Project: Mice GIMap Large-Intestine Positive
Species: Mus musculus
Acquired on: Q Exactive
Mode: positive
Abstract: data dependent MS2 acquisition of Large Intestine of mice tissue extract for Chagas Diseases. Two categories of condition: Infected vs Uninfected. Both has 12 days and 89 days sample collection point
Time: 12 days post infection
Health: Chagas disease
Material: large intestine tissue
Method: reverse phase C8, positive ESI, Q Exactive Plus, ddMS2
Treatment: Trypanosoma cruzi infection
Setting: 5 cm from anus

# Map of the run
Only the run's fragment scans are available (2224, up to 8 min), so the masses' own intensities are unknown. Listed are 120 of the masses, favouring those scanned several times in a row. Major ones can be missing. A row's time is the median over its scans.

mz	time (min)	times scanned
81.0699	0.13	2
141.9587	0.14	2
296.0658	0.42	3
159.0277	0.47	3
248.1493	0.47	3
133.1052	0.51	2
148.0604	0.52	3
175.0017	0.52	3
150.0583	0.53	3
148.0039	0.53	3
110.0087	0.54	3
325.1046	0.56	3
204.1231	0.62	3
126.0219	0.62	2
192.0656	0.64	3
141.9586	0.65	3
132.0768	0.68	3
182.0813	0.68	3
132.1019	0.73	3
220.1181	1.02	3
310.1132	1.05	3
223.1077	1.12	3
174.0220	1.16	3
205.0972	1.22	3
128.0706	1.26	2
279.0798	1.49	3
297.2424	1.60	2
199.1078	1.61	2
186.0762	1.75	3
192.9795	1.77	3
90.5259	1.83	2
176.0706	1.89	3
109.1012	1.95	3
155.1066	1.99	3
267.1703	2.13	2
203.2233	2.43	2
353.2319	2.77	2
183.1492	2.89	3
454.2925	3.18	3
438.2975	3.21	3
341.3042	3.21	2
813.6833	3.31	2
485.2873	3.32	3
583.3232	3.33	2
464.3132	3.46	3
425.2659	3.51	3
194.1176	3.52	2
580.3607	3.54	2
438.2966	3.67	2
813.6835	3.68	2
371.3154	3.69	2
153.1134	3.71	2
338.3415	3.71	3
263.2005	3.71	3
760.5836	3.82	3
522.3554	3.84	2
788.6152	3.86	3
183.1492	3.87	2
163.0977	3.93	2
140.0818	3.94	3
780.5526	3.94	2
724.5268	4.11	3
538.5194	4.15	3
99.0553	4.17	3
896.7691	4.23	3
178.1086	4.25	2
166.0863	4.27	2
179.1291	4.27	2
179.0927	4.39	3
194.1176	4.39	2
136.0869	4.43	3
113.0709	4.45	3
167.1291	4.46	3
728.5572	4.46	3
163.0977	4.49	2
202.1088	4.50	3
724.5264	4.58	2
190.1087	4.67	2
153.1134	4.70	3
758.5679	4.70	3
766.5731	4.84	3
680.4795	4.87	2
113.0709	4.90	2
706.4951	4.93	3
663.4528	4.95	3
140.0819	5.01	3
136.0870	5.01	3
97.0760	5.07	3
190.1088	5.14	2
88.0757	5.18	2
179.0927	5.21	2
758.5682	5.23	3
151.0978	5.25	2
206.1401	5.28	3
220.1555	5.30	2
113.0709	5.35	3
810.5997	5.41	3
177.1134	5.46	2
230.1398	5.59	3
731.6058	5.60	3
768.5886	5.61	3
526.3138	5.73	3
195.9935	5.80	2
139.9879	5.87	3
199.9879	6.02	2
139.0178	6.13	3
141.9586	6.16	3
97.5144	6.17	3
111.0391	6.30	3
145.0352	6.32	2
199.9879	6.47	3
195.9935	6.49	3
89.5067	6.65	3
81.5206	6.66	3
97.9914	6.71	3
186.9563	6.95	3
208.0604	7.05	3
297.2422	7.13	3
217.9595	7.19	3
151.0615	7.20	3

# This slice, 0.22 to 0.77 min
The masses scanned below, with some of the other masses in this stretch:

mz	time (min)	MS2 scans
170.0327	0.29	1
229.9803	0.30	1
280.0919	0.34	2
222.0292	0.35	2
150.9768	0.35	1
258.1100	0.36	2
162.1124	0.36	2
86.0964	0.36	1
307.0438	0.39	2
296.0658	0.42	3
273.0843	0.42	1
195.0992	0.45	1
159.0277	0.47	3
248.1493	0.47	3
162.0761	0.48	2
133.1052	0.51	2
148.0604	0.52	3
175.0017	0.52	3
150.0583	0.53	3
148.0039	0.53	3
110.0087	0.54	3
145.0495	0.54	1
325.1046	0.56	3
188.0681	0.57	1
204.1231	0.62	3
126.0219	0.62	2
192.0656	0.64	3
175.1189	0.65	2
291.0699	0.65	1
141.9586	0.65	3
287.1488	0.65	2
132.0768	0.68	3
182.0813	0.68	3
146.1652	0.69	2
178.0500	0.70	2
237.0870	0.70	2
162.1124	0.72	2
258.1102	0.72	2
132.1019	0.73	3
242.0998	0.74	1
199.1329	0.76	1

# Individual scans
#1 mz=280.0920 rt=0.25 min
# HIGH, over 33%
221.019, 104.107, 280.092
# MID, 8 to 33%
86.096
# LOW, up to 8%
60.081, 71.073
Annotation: [M+Na]+, C8H20NO6P, C[N+](C)(C)CCOP(=O)([O-])OCC(O)CO, Glycero-3-phosphocholine [level 2].
Peak assignments: 280.092 C8H20NNaO6P+ precursor; 221.019 C5H11NaO6P+ (piece *CCOP(=O)([O-])OCC(O)CO); 104.107 C5H14NO+ choline; 86.096 C5H12N+; 60.081 C3H10N+ protonated trimethylamine

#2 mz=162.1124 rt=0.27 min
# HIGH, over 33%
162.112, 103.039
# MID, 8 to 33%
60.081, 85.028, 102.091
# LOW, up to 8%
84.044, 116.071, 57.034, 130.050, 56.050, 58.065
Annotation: Ion formula C7H16NO3+; adduct and structure open. Confidence 1.00. Likely class: Organonitrogen compounds.
Peak assignments: 162.112 C7H16NO3+ precursor; 116.071 C5H10NO2+; 103.039 C4H7O3+; 102.091 C5H12NO+; 85.028 C4H5O2+; 84.044 C4H6NO+; 60.081 C3H10N+; 57.034 C3H5O+

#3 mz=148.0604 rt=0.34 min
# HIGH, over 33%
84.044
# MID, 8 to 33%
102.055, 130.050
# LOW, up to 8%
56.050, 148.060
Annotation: Putatively glutamic acid (C5H9NO4, [M+H]+): NC(CCC(=O)O)C(=O)O. (Carboxylic acids and derivatives).
Peak assignments: 148.060 C5H10NO4+ precursor; 130.050 C5H8NO3+; 102.055 C4H8NO2+; 84.044 C4H6NO+; 56.050 C3H6N+

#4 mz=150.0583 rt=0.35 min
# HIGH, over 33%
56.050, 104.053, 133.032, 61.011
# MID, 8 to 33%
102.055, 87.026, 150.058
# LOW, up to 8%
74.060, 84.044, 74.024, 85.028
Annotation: Neutral formula C5H11NO2S ([M+H]+); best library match Methionine, SMILES CSCCC(N)C(=O)O.
Peak assignments: 150.058 C5H12NO2S+ precursor; 133.032 C5H9O2S+; 104.053 C4H10NS+; 102.055 C4H8NO2+; 87.026 C4H7S+; 85.028 C4H5O2+; 84.044 C4H6NO+; 74.060 C3H8NO+; 74.024 C2H4NO2+; 61.011 C2H5S+; 56.050 C3H6N+

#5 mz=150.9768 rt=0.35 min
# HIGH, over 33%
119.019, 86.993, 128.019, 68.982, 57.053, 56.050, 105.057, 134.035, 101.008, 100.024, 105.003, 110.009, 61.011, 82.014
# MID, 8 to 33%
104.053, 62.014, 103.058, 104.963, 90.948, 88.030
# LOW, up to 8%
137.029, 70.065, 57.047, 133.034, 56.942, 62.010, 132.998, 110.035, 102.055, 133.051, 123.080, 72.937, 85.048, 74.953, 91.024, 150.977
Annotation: No annotation.

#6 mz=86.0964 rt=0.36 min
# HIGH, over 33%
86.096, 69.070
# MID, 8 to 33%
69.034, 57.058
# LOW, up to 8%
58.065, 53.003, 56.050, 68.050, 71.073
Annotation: Ion formula C5H12N+; adduct and structure open. Confidence 1.00.
Peak assignments: 86.096 C5H12N+ precursor; 69.070 C5H9+; 58.065 C3H8N+; 56.050 C3H6N+

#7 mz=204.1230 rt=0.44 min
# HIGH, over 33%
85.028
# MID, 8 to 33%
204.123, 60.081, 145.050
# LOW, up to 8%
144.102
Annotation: Ion formula C9H18NO4+; adduct and structure open. Confidence 1.00.
Peak assignments: 204.123 C9H18NO4+ precursor; 145.050 C6H9O4+; 85.028 C4H5O2+; 60.081 C3H10N+

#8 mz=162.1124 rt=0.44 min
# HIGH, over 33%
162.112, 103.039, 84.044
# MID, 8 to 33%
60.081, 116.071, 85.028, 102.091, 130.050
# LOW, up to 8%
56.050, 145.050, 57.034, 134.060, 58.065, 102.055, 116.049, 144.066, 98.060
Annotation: Ion formula C7H16NO3+; adduct and structure open. Confidence 1.00. Likely class: Organonitrogen compounds.
Peak assignments: 162.112 C7H16NO3+ precursor; 116.071 C5H10NO2+; 103.039 C4H7O3+; 102.091 C5H12NO+; 85.028 C4H5O2+; 84.044 C4H6NO+; 60.081 C3H10N+; 57.034 C3H5O+; 56.050 C3H6N+

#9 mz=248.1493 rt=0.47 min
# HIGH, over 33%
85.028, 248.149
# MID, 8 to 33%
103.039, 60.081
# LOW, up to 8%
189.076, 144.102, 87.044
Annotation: C11H21NO5, seen as [M+H]+: CAR 4:0;O.
Peak assignments: 248.149 C11H22NO5+ precursor; 189.076 C8H13O5+; 144.102 C7H14NO2+; 103.039 C4H7O3+; 85.028 C4H5O2+; 60.081 C3H10N+

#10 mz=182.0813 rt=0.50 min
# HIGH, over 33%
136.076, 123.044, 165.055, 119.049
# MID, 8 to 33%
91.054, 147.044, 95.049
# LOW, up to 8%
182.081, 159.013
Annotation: Ion formula C9H12NO3+; adduct and structure open. Confidence 1.00. Likely class: Carboxylic acids and derivatives.
Peak assignments: 182.081 C9H12NO3+ precursor; 165.055 C9H9O3+; 147.044 C9H7O2+; 136.076 C8H10NO+; 123.044 C7H7O2+; 119.049 C8H7O+; 95.049 C6H7O+; 91.054 C7H7+

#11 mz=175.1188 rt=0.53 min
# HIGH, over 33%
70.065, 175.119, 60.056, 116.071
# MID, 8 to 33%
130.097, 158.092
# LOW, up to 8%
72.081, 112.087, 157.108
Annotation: Arginine, C6H14N4O2, [M+H]+, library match (level 2). SMILES N=C(N)NCCCC(N)C(=O)O. Compound class: Organic acids and derivatives / Carboxylic acids and derivatives.
Peak assignments: 175.119 C6H15N4O2+ precursor; 158.092 C6H12N3O2+; 130.097 C5H12N3O+; 116.071 C5H10NO2+ (piece *CCCC(N)C(=O)O); 112.087 C5H10N3+; 72.081 C4H10N+; 70.065 C4H8N+

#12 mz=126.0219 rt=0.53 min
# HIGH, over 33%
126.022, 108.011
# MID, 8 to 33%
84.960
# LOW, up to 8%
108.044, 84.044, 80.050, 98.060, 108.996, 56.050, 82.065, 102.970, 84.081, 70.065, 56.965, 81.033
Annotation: Taurine, NCCS(=O)(=O)O; C2H7NO3S, [M+H]+. No standard was run. Confidence 0.97. Likely class: Organic sulfonic acids and derivatives.
Peak assignments: 126.022 C2H8NO3S+ precursor; 108.996 C2H5O3S+; 108.011 C2H6NO2S+
Chance of each structure for C2H7NO3S [M+H]+: Taurine, NCCS(=O)(=O)O 0.97; not listed 0.03

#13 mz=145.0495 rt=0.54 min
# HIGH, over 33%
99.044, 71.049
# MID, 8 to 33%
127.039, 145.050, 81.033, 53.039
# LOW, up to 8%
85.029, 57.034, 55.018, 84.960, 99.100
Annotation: Ion formula C6H9O4+; adduct and structure open. Confidence 1.00.
Peak assignments: 145.050 C6H9O4+ precursor; 127.039 C6H7O3+; 99.044 C5H7O2+; 85.029 C4H5O2+; 81.033 C5H5O+; 71.049 C4H7O+; 57.034 C3H5O+; 55.018 C3H3O+; 53.039 C4H5+

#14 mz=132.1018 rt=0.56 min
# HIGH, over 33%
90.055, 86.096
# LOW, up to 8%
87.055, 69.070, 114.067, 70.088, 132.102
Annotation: Likely formula C6H13NO2 ([M+H]+, ion C6H14NO2+). Confidence 0.97.
Peak assignments: 132.102 C6H14NO2+ precursor; 90.055 C3H8NO2+; 86.096 C5H12N+
Chance of each structure for C6H13NO2 [M+H]+: 2-(propan-2-ylamino)propanoic acid, CC(C)NC(C)C(=O)O 0.05; Leucine, CC(C)CC(N)C(=O)O 0.05; not listed 0.90

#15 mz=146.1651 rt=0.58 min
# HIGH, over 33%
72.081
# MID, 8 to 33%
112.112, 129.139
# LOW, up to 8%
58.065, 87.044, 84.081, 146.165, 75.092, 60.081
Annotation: C7H19N3, seen as [M+H]+. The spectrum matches spermidine, C(N)CCNCCCCN (MSI level 2). Compound class: Organic nitrogen compounds / Organonitrogen compounds.
Peak assignments: 146.165 C7H20N3+ precursor; 129.139 C7H17N2+; 75.092 C3H11N2+; 72.081 C4H10N+ (piece *CCCCN); 58.065 C3H8N+

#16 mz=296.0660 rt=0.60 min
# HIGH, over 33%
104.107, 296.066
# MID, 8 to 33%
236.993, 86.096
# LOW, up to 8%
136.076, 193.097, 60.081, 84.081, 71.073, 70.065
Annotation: This mass peaks at the same time as that of scan 1, and together they fit one molecule, C8H20NO6P, as [M+Na]+ there and [M+K]+ here. Glycero-3-phosphocholine, C[N+](C)(C)CCOP(=O)([O-])OCC(O)CO; C8H20NO6P, [M+K]+. No standard was run. Confidence 0.95. Likely class: Glycerophospholipids.
Peak assignments: 296.066 C8H20KNO6P+ precursor; 236.993 C5H11KO6P+ (piece *CCOP(=O)([O-])OCC(O)CO); 136.076 C8H10NO+; 104.107 C5H14NO+ choline; 86.096 C5H12N+
Chance of each structure for C8H20NO6P [M+K]+: Glycero-3-phosphocholine, C[N+](C)(C)CCOP(=O)([O-])OCC(O)CO 0.95; not listed 0.05

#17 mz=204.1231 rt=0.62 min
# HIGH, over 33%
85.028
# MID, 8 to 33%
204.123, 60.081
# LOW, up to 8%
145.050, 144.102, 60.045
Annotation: Ion formula C9H18NO4+; adduct and structure open. Confidence 1.00. Likely class: Carboxylic acids and derivatives.
Peak assignments: 204.123 C9H18NO4+ precursor; 145.050 C6H9O4+; 85.028 C4H5O2+; 60.081 C3H10N+

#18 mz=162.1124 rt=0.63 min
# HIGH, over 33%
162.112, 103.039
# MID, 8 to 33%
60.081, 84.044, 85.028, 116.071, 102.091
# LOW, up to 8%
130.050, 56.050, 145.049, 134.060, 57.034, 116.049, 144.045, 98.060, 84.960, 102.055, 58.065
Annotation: Ion formula C7H16NO3+; adduct and structure open. Confidence 1.00.
Peak assignments: 162.112 C7H16NO3+ precursor; 116.071 C5H10NO2+; 103.039 C4H7O3+; 102.091 C5H12NO+; 85.028 C4H5O2+; 84.044 C4H6NO+; 60.081 C3H10N+; 57.034 C3H5O+; 56.050 C3H6N+

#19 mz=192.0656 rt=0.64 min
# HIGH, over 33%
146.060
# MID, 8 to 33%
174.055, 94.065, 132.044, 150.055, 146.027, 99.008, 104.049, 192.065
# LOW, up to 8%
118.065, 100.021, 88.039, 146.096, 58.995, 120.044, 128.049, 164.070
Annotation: Ion formula C10H10NO3+; adduct and structure open. Possibly formed in the source. Confidence 1.00.
Peak assignments: 192.065 C10H10NO3+ precursor; 174.055 C10H8NO2+; 150.055 C8H8NO2+; 146.060 C9H8NO+; 132.044 C8H6NO+; 118.065 C8H8N+; 104.049 C7H6N+; 99.008 C4H3O3+; 94.065 C6H8N+

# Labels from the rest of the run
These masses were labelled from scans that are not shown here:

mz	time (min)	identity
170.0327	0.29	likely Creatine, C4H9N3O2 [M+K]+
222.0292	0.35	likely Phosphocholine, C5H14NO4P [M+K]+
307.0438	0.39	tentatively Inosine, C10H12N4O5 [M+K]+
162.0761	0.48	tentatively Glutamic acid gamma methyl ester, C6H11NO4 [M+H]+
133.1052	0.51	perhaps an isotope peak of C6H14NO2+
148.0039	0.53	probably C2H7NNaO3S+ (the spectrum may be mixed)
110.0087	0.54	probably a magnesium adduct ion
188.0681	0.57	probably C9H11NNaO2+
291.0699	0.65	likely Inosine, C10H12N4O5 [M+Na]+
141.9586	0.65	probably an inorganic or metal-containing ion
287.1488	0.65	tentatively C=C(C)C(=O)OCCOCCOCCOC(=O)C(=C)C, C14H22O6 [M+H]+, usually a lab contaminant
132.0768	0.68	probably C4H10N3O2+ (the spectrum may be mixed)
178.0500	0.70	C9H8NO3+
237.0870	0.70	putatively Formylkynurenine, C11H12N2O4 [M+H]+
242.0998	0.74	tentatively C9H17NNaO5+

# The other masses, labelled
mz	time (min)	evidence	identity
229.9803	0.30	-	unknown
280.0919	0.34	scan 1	putatively Glycero-3-phosphocholine, C8H20NO6P [M+Na]+
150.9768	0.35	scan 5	unknown
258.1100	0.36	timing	probably [M+H]+ of the molecule that gives 280.0919 (putatively Glycero-3-phosphocholine)
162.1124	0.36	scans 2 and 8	C7H16NO3+
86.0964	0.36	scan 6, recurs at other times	C5H12N+ (perhaps background, or a peak's tail)
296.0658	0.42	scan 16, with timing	probably [M+K]+ of the molecule that gives 280.0919 (putatively Glycero-3-phosphocholine)
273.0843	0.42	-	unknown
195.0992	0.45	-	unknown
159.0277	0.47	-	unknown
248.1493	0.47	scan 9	putatively CAR 4:0;O, C11H21NO5 [M+H]+
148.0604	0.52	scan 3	putatively glutamic acid, C5H9NO4 [M+H]+
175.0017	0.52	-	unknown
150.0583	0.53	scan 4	putatively Methionine, C5H11NO2S [M+H]+
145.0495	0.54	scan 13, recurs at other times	C6H9O4+ (perhaps background, or a peak's tail)
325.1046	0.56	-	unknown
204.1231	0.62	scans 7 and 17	C9H18NO4+
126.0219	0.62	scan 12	Taurine, C2H7NO3S [M+H]+
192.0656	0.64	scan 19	C10H10NO3+
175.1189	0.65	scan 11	putatively Arginine, C6H14N4O2 [M+H]+
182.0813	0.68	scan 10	C9H12NO3+
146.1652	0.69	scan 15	putatively spermidine, C7H19N3 [M+H]+
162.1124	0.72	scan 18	C7H16NO3+
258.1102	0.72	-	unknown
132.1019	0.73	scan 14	probably C6H13NO2 [M+H]+
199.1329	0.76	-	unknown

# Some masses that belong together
- At 0.34 min, 3 masses probably come from one molecule, putatively Glycero-3-phosphocholine (C8H20NO6P): 280.0919 [M+Na]+, 258.1100 [M+H]+ and 296.0658 [M+K]+.